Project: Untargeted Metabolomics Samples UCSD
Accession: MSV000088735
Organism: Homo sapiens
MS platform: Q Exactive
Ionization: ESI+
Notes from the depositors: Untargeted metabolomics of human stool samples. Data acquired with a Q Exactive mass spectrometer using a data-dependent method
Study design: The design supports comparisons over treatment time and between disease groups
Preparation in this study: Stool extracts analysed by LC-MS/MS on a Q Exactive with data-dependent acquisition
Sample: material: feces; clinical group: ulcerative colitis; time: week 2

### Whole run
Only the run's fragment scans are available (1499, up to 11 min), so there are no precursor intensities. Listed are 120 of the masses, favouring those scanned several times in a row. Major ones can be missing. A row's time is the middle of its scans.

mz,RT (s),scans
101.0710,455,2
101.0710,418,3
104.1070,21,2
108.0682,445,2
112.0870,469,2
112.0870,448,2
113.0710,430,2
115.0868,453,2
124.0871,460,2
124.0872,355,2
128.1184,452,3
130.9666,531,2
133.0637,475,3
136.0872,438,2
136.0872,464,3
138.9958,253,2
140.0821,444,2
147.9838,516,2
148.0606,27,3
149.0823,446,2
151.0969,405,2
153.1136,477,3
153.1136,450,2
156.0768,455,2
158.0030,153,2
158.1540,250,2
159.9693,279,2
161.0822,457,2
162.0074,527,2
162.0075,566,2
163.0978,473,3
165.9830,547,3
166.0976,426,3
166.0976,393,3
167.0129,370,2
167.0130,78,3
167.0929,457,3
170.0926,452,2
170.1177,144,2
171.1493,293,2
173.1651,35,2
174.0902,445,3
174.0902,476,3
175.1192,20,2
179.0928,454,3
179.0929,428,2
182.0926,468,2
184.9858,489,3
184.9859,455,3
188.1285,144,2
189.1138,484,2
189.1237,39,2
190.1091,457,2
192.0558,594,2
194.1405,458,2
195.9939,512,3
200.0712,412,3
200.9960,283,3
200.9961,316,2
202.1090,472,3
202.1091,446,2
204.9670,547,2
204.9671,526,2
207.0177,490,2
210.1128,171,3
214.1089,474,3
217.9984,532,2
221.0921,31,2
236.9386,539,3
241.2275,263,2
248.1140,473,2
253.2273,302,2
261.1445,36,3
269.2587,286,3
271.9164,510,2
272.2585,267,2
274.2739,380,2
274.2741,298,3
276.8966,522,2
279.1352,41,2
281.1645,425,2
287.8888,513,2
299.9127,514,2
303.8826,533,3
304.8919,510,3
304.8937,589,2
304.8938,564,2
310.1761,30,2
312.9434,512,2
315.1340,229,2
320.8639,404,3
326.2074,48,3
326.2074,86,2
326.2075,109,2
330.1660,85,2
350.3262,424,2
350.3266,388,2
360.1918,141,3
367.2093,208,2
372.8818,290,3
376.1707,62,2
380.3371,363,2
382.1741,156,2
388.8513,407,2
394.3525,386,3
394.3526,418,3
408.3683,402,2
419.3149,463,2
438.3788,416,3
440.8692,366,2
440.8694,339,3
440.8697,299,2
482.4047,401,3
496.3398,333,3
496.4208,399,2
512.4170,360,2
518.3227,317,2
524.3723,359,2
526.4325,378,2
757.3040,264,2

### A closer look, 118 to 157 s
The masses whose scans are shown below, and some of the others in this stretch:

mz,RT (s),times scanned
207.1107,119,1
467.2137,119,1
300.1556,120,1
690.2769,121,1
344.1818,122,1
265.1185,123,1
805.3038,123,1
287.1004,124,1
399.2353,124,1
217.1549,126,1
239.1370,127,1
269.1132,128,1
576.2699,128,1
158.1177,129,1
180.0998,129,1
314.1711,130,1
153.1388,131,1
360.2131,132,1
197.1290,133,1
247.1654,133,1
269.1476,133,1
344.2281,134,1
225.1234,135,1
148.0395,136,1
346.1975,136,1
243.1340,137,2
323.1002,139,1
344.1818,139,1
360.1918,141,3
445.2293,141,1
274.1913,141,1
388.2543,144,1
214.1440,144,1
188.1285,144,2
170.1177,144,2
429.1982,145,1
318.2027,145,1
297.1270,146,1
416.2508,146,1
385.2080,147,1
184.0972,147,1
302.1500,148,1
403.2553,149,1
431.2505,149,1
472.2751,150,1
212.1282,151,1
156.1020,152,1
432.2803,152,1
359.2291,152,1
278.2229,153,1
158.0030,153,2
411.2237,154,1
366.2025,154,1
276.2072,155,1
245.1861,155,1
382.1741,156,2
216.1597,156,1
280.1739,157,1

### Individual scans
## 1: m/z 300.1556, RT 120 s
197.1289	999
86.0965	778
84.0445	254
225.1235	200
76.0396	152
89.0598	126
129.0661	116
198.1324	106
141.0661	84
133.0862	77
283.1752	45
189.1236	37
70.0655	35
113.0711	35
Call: C13H22N3O5+; most likely C13H21N3O5 as [M+H]+. No structure assigned. (p = 0.80).
Assigned peaks: 76.0396 C2H6NO2+; 84.0445 C4H6NO+; 86.0965 C5H12N+; 89.0598 C4H9O2+; 129.0661 C5H9N2O2+; 133.0862 C6H13O3+; 141.0661 C6H9N2O2+; 197.1289 C10H17N2O2+; 225.1235 C11H17N2O3+ (loss of C2H5NO2)

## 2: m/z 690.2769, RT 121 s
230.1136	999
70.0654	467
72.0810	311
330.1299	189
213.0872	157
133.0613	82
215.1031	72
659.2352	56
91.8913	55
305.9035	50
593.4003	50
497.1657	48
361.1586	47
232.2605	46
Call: C27H44N7O12S+; most likely C27H43N7O12S as [M+H]+. No structure assigned. (p = 0.95).
Assigned peaks: 70.0654 C4H8N+; 72.0810 C4H10N+; 133.0613 C4H9N2O3+; 213.0872 C9H13N2O4+; 215.1031 C9H15N2O4+; 230.1136 C9H16N3O4+; 330.1299 C13H20N3O7+; 659.2352 C26H39N6O12S+ (loss of CH5N)

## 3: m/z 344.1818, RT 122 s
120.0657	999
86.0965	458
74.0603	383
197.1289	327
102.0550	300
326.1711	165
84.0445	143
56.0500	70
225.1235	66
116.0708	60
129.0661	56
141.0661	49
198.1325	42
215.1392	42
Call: The ion is C15H26N3O6+. (p = 1.00).
Assigned peaks: 56.0500 C3H6N+; 74.0603 C3H8NO+; 84.0445 C4H6NO+; 86.0965 C5H12N+; 102.0550 C4H8NO2+; 116.0708 C5H10NO2+; 120.0657 C4H10NO3+; 129.0661 C5H9N2O2+; 141.0661 C6H9N2O2+; 197.1289 C10H17N2O2+; 215.1392 C10H19N2O3+; 225.1235 C11H17N2O3+; 326.1711 C15H24N3O5+ (loss of H2O)

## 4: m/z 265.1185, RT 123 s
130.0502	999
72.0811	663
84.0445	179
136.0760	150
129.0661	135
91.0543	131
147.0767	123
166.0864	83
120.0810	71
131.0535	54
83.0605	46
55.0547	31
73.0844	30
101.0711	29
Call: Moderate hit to Phenylacetylglutamine, NC(=O)CCC(NC(=O)Cc1ccccc1)C(=O)O; C13H16N2O4 as [M+H]+. The formula is firmer than the structure. Belongs to Organic acids and derivatives > Carboxylic acids and derivatives.
Assigned peaks: 83.0605 C4H7N2+; 84.0445 C4H6NO+; 91.0543 C7H7+; 101.0711 C4H9N2O+; 129.0661 C5H9N2O2+; 130.0502 C5H8NO3+; 136.0760 C8H10NO+; 147.0767 C5H11N2O3+

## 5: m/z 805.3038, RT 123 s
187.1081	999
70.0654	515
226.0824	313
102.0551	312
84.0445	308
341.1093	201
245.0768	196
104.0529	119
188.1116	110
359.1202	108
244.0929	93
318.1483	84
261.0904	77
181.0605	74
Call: Fragments with one fitting formula: 102.0551 C4H8NO2+, 84.0445 C4H6NO+, 70.0654 C4H8N+.

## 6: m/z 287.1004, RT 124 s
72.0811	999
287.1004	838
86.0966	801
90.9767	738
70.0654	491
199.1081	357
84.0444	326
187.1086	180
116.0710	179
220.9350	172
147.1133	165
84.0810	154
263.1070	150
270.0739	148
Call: Appears at about the same time as scan 4, and the two masses fit one molecule, C13H16N2O4, as [M+H]+ there and [M+Na]+ here. Likely Phenylacetylglutamine, NC(=O)CCC(NC(=O)Cc1ccccc1)C(=O)O (C13H16N2O4, [M+Na]+). (p = 0.76). Likely class: Carboxylic acids and derivatives. This scan alone may not settle the call.
Assigned peaks: 70.0654 C4H8N+; 72.0811 C4H10N+; 84.0444 C4H6NO+; 84.0810 C5H10N+; 86.0966 C5H12N+; 116.0710 C5H10NO2+; 199.1081 C9H15N2O3+ (loss of C4HNaO); 270.0739 C13H13NNaO4+ (loss of NH3); 287.1004 C13H16N2NaO4+ precursor
Structure candidates for C13H16N2O4 [M+Na]+, most likely first: Phenylacetylglutamine, NC(=O)CCC(NC(=O)Cc1ccccc1)C(=O)O: 0.76; other: 0.24

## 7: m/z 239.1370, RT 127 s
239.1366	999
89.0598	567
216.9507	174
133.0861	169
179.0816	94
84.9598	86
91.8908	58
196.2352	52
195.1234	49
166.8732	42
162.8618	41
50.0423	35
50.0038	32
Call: C10H20N2NaO3+; most likely C10H20N2O3 as [M+Na]+. No structure assigned. (p = 0.92). Likely class: Carboxylic acids and derivatives. This ion alone may not settle the call.
Assigned peaks: 89.0598 C4H9O2+; 133.0861 C6H13O3+; 239.1366 C10H20N2NaO3+ precursor

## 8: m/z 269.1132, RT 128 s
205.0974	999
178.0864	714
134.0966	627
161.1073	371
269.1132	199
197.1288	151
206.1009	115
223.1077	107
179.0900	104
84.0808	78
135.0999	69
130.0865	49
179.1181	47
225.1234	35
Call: C12H17N2O5+; most likely C12H16N2O5 as [M+H]+. No structure assigned. (p = 0.99). Likely class: Carboxylic acids and derivatives.
Assigned peaks: 84.0808 C5H10N+; 130.0865 C6H12NO2+; 134.0966 C9H12N+; 161.1073 C10H13N2+; 178.0864 C10H12NO2+ (loss of C2H5NO3); 179.1181 C10H15N2O+ (loss of C2H2O4); 197.1288 C10H17N2O2+ (loss of C2O3); 205.0974 C11H13N2O2+ (loss of CH2O2 + H2O); 223.1077 C11H15N2O3+ (loss of CH2O2); 269.1132 C12H17N2O5+ precursor
Structure candidates for C12H16N2O5 [M+H]+, most likely first: NC(CCCCn1c(C=O)ccc1C(=O)O)C(=O)O (in silico): 0.18; other: 0.82

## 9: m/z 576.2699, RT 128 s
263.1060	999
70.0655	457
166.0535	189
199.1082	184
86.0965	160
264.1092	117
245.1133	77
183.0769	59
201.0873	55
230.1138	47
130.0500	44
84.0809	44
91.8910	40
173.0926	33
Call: Fragments with one fitting formula: 86.0965 C5H12N+, 70.0655 C4H8N+.

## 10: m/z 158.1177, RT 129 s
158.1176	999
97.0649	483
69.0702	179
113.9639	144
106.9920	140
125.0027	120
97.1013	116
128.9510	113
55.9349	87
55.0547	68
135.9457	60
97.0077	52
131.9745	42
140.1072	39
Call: The ion is C8H16NO2+. (p = 0.96).
Assigned peaks: 55.0547 C4H7+; 69.0702 C5H9+ (loss of C3H7NO2); 97.0649 C6H9O+ (loss of C2H7NO); 97.1013 C7H13+ (loss of CH3NO2); 140.1072 C8H14NO+ (loss of H2O); 158.1176 C8H16NO2+ precursor

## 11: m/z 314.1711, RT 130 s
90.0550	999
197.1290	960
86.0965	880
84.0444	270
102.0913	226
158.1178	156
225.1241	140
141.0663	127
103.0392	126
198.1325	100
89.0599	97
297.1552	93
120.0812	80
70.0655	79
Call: The ion is C14H24N3O5+. (p = 1.00).
Assigned peaks: 70.0655 C4H8N+; 84.0444 C4H6NO+; 86.0965 C5H12N+; 89.0599 C4H9O2+; 90.0550 C3H8NO2+; 102.0913 C5H12NO+; 103.0392 C4H7O3+; 120.0812 C8H10N+; 141.0663 C6H9N2O2+; 158.1178 C8H16NO2+; 197.1290 C10H17N2O2+; 225.1241 C11H17N2O3+ (loss of C3H7NO2)

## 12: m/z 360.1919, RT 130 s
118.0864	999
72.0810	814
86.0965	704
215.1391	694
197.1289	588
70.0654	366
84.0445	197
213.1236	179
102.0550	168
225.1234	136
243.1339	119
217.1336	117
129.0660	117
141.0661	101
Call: C19H26N3O4+; most likely C19H25N3O4 as [M+H]+. No structure assigned. (p = 0.76). Likely class: Carboxylic acids and derivatives.
Assigned peaks: 70.0654 C4H8N+; 72.0810 C4H10N+; 84.0445 C4H6NO+; 86.0965 C5H12N+; 102.0550 C4H8NO2+; 118.0864 C5H12NO2+; 129.0660 C5H9N2O2+; 141.0661 C6H9N2O2+; 197.1289 C10H17N2O2+; 213.1236 C10H17N2O3+; 215.1391 C10H19N2O3+; 217.1336 C13H17N2O+; 225.1234 C11H17N2O3+; 243.1339 C11H19N2O4+

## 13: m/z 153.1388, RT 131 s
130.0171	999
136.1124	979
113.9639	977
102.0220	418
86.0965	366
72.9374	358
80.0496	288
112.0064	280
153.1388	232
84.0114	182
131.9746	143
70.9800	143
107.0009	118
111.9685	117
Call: The ion is C9H17N2+. Possibly formed in the source. Some main peaks are unassigned, so the spectrum may be mixed.

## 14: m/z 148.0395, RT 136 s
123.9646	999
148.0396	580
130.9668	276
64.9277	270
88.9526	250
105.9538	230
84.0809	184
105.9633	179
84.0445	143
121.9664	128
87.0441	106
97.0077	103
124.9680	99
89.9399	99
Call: Best ion formula, uncertain: C8H6NO2+. This spectrum alone may not be enough to confirm it. Some main peaks are unassigned, so the spectrum may be mixed.

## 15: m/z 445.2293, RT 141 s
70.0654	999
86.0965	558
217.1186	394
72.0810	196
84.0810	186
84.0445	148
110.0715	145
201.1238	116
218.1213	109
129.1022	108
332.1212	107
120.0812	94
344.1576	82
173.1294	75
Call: C19H33N4O8+; most likely C19H32N4O8 as [M+H]+. No structure assigned. (p = 0.95). Likely class: Polypeptides.
Assigned peaks: 70.0654 C4H8N+; 72.0810 C4H10N+; 84.0445 C4H6NO+; 84.0810 C5H10N+; 86.0965 C5H12N+; 110.0715 C5H8N3+; 120.0812 C8H10N+; 129.1022 C6H13N2O+; 173.1294 C8H17N2O2+; 201.1238 C9H17N2O3+; 217.1186 C9H17N2O4+; 332.1212 C13H20N2O8+•

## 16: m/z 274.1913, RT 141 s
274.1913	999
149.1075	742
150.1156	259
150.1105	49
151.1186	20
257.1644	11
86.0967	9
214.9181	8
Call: Ion C16H24N3O+; neutral C16H23N3O, RDBE 7; structure open.
Assigned peaks: 149.1075 C9H13N2+; 150.1156 C9H14N2+•; 274.1913 C16H24N3O+ precursor

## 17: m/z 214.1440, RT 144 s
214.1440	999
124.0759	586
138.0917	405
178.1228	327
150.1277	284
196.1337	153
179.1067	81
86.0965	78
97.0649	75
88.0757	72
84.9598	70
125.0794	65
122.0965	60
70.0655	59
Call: The ion is C11H20NO3+. (p = 1.00).
Assigned peaks: 70.0655 C4H8N+; 86.0965 C5H12N+; 88.0757 C4H10NO+; 97.0649 C6H9O+; 122.0965 C8H12N+ (loss of C3H8O3); 124.0759 C7H10NO+ (loss of C4H10O2); 138.0917 C8H12NO+ (loss of C3H8O2); 150.1277 C10H16N+ (loss of CH2O2 + H2O); 178.1228 C11H16NO+ (loss of 2 H2O); 179.1067 C11H15O2+ (loss of H2O + NH3); 196.1337 C11H18NO2+ (loss of H2O); 214.1440 C11H20NO3+ precursor

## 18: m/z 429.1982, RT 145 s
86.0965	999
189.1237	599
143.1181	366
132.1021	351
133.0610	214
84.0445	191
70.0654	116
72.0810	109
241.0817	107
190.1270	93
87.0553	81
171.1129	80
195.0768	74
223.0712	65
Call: Best ion formula, uncertain: C18H29N4O8+. (p = 0.80).
Assigned peaks: 70.0654 C4H8N+; 72.0810 C4H10N+; 84.0445 C4H6NO+; 86.0965 C5H12N+; 87.0553 C3H7N2O+; 132.1021 C6H14NO2+; 133.0610 C4H9N2O3+; 143.1181 C7H15N2O+; 171.1129 C8H15N2O2+; 189.1237 C8H17N2O3+; 195.0768 C9H11N2O3+; 223.0712 C10H11N2O4+; 241.0817 C10H13N2O5+

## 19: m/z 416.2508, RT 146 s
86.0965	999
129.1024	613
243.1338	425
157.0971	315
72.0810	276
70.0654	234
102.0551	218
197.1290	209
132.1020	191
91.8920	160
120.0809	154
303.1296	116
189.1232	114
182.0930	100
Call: C18H34N5O6+; most likely C18H33N5O6 as [M+H]+. No structure assigned. (p = 0.77).
Assigned peaks: 70.0654 C4H8N+; 72.0810 C4H10N+; 86.0965 C5H12N+; 102.0551 C4H8NO2+; 120.0809 C8H10N+; 129.1024 C6H13N2O+; 132.1020 C6H14NO2+; 157.0971 C7H13N2O2+; 182.0930 C8H12N3O2+; 189.1232 C8H17N2O3+; 197.1290 C10H17N2O2+; 243.1338 C11H19N2O4+; 303.1296 C11H19N4O6+
Structure candidates for C18H33N5O6 [M+H]+, most likely first: CCC(C)C(NC(=O)CNC(=O)C(NC(=O)C(N)CCC(N)=O)C(C)C)C(=O)O: 0.19; other: 0.81

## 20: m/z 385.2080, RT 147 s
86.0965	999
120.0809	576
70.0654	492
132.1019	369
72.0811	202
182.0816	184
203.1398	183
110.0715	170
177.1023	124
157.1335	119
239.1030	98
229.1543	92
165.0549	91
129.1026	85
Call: Best ion formula, uncertain: C17H29N4O6+. This ion alone may not settle the call. (p = 0.64).
Assigned peaks: 70.0654 C4H8N+; 72.0811 C4H10N+; 86.0965 C5H12N+; 110.0715 C5H8N3+; 120.0809 C8H10N+; 129.1026 C6H13N2O+; 132.1019 C6H14NO2+; 157.1335 C8H17N2O+; 165.0549 C9H9O3+; 177.1023 C10H13N2O+; 182.0816 C9H12NO3+; 203.1398 C9H19N2O3+; 229.1543 C11H21N2O3+; 239.1030 C11H15N2O4+

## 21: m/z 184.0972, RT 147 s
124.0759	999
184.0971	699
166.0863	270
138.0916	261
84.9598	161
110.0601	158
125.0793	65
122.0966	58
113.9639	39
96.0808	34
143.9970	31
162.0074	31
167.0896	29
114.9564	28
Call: C9H14NO3+; most likely C9H13NO3 as [M+H]+. No structure assigned. (p = 0.92).
Assigned peaks: 110.0601 C6H8NO+ (loss of C3H6O2); 122.0966 C8H12N+ (loss of CH2O3); 124.0759 C7H10NO+ (loss of C2H4O2); 138.0916 C8H12NO+ (loss of CH2O2); 166.0863 C9H12NO2+ (loss of H2O); 184.0971 C9H14NO3+ precursor
Structure candidates for C9H13NO3 [M+H]+, most likely first: CC1(C)OC(=O)C2C(=O)NCCC21: 0.07; O=C(O)CC12CCCN1C(=O)CC2 (in silico): 0.04; other: 0.89

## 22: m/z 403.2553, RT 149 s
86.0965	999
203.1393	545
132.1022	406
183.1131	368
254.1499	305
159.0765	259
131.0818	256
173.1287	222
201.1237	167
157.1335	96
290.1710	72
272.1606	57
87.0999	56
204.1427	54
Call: C18H35N4O6+; most likely C18H34N4O6 as [M+H]+. No structure assigned. (p = 0.99). Likely class: Polypeptides.
Assigned peaks: 86.0965 C5H12N+; 131.0818 C5H11N2O2+; 132.1022 C6H14NO2+; 157.1335 C8H17N2O+; 159.0765 C6H11N2O3+; 173.1287 C8H17N2O2+; 183.1131 C9H15N2O2+; 201.1237 C9H17N2O3+; 203.1393 C9H19N2O3+; 254.1499 C12H20N3O3+; 272.1606 C12H22N3O4+; 290.1710 C12H24N3O5+

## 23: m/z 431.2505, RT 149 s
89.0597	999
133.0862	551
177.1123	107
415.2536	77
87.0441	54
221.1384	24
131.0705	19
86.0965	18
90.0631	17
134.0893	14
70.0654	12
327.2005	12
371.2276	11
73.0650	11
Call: C19H35N4O7+; most likely C19H34N4O7 as [M+H]+. No structure assigned. This scan alone may not settle the call. (p = 0.84).
Assigned peaks: 87.0441 C4H7O2+; 89.0597 C4H9O2+; 133.0862 C6H13O3+; 177.1123 C8H17O4+

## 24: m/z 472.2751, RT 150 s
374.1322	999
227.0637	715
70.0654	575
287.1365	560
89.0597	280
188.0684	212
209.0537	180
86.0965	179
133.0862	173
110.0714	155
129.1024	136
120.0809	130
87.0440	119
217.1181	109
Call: Best ion formula, uncertain: C21H38N5O7+. This scan alone may not settle the call. (p = 0.61).
Assigned peaks: 70.0654 C4H8N+; 86.0965 C5H12N+; 87.0440 C4H7O2+; 89.0597 C4H9O2+; 110.0714 C5H8N3+; 120.0809 C8H10N+; 129.1024 C6H13N2O+; 133.0862 C6H13O3+; 217.1181 C9H17N2O4+; 287.1365 C13H21NO6+•

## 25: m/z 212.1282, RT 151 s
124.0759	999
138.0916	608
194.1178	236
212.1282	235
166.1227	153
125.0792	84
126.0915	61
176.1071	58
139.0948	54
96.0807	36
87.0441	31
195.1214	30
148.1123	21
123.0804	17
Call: The ion is C11H18NO3+. (p = 1.00).
Assigned peaks: 124.0759 C7H10NO+ (loss of C4H8O2); 126.0915 C7H12NO+ (loss of C4H6O2); 138.0916 C8H12NO+ (loss of C3H6O2); 166.1227 C10H16NO+ (loss of CH2O2); 176.1071 C11H14NO+ (loss of 2 H2O); 194.1178 C11H16NO2+ (loss of H2O); 212.1282 C11H18NO3+ precursor

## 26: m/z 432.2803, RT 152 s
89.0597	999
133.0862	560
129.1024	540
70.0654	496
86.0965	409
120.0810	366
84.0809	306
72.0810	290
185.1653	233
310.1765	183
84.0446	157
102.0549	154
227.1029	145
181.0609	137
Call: The ion is C18H42NO10+. (p = 1.00). Likely class: Organooxygen compounds.
Assigned peaks: 89.0597 C4H9O2+; 133.0862 C6H13O3+

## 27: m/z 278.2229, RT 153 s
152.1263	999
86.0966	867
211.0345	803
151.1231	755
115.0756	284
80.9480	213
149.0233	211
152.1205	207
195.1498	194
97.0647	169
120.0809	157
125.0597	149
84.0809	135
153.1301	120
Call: Fragments with one fitting formula: 151.1231 C9H15N2+, 120.0809 C8H10N+, 97.0647 C6H9O+, 86.0966 C5H12N+, 84.0809 C5H10N+.

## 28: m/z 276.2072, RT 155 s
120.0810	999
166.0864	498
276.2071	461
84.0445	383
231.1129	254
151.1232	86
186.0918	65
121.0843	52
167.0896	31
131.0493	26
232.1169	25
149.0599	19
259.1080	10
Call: C16H26N3O+; most likely C16H25N3O as [M+H]+. No structure assigned. (p = 0.75).
Assigned peaks: 84.0445 C4H6NO+; 120.0810 C8H10N+; 151.1232 C9H15N2+; 276.2071 C16H26N3O+ precursor

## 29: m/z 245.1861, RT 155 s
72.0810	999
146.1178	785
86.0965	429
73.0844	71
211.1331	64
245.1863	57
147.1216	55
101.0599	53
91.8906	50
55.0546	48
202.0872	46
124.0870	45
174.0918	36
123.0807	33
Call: Level 3: related to the [M+H]+ ion of Valylproline, CC(C)C(N)C(=O)N1CCCC1C(=O)O, with +C2H6 (+30.0470 Da). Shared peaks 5, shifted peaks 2. Likely C12H24N2O3, observed as [M+H]+. Treat the relationship as a lead only.
Assigned peaks: 55.0546 C4H7+; 72.0810 C4H10N+; 86.0965 C5H12N+; 146.1178 C7H16NO2+ (loss of C5H9NO); 245.1863 C12H25N2O3+ precursor

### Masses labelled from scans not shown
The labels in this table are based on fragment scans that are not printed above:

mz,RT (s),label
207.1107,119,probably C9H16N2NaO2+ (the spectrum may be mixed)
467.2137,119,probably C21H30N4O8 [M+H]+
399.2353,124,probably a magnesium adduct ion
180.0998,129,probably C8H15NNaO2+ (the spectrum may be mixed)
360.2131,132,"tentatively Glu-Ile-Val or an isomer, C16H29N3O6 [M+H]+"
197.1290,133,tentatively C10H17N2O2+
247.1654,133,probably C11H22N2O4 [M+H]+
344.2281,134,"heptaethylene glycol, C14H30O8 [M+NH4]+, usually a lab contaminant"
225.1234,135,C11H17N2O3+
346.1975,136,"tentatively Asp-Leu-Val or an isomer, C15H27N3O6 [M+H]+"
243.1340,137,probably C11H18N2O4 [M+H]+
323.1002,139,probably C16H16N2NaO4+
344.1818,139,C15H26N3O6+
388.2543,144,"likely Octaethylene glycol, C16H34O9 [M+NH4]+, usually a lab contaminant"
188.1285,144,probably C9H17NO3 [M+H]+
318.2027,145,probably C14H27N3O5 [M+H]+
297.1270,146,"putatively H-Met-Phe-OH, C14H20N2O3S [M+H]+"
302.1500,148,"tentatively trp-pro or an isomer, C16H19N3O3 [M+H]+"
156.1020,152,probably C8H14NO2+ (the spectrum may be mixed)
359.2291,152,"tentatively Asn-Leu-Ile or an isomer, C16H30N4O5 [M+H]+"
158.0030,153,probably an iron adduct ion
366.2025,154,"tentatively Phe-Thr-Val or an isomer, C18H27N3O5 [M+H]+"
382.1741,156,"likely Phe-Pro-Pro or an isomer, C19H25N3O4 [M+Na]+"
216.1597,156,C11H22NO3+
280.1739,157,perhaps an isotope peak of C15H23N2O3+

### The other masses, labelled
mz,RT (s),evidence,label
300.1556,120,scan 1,probably C13H21N3O5 [M+H]+
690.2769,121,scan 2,probably C27H43N7O12S [M+H]+
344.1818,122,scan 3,C15H26N3O6+
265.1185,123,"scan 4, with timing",probably [M+H]+ of the molecule that gives 287.1004 (likely Phenylacetylglutamine)
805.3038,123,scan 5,no label
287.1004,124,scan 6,"likely Phenylacetylglutamine, C13H16N2O4 [M+Na]+"
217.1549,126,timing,probably [M+H]+ of the molecule that gives 239.1370 (C10H20N2O3)
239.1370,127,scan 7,probably C10H20N2O3 [M+Na]+
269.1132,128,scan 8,probably C12H16N2O5 [M+H]+
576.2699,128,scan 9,no label
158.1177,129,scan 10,C8H16NO2+
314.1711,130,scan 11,C14H24N3O5+
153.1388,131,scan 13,probably C9H17N2+ (the spectrum may be mixed)
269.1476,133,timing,probably [M+Na]+ of the molecule that gives 247.1654 (C11H22N2O4)
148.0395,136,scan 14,tentatively C8H6NO2+ (the spectrum may be mixed)
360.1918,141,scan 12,probably C19H25N3O4 [M+H]+
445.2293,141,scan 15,probably C19H32N4O8 [M+H]+
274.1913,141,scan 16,C16H24N3O+
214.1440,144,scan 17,C11H20NO3+
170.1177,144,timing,probably [M+H-H2O]+ of the molecule that gives 188.1285 (C9H17NO3)
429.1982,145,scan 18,tentatively C18H29N4O8+
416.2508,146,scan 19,probably C18H33N5O6 [M+H]+
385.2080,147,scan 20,tentatively C17H29N4O6+
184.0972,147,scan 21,probably C9H13NO3 [M+H]+
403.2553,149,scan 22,probably C18H34N4O6 [M+H]+
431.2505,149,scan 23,probably C19H34N4O7 [M+H]+
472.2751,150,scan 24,tentatively C21H38N5O7+
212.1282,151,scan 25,C11H18NO3+
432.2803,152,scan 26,C18H42NO10+
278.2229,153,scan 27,no label
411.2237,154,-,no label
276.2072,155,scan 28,probably C16H25N3O [M+H]+
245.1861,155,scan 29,probably C12H24N2O3 [M+H]+

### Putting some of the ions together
- At 124 s, 2 masses probably come from one molecule, likely Phenylacetylglutamine (C13H16N2O4): 287.1004 [M+Na]+ and 265.1185 [M+H]+.
- At 127 s, 2 masses probably come from one molecule, C10H20N2O3: 239.1370 [M+Na]+ and 217.1549 [M+H]+.
- At 133 s, 2 masses probably come from one molecule, C11H22N2O4: 247.1654 [M+H]+ and 269.1476 [M+Na]+.
- At 144 s, 2 masses probably come from one molecule, C9H17NO3: 188.1285 [M+H]+ and 170.1177 [M+H-H2O]+.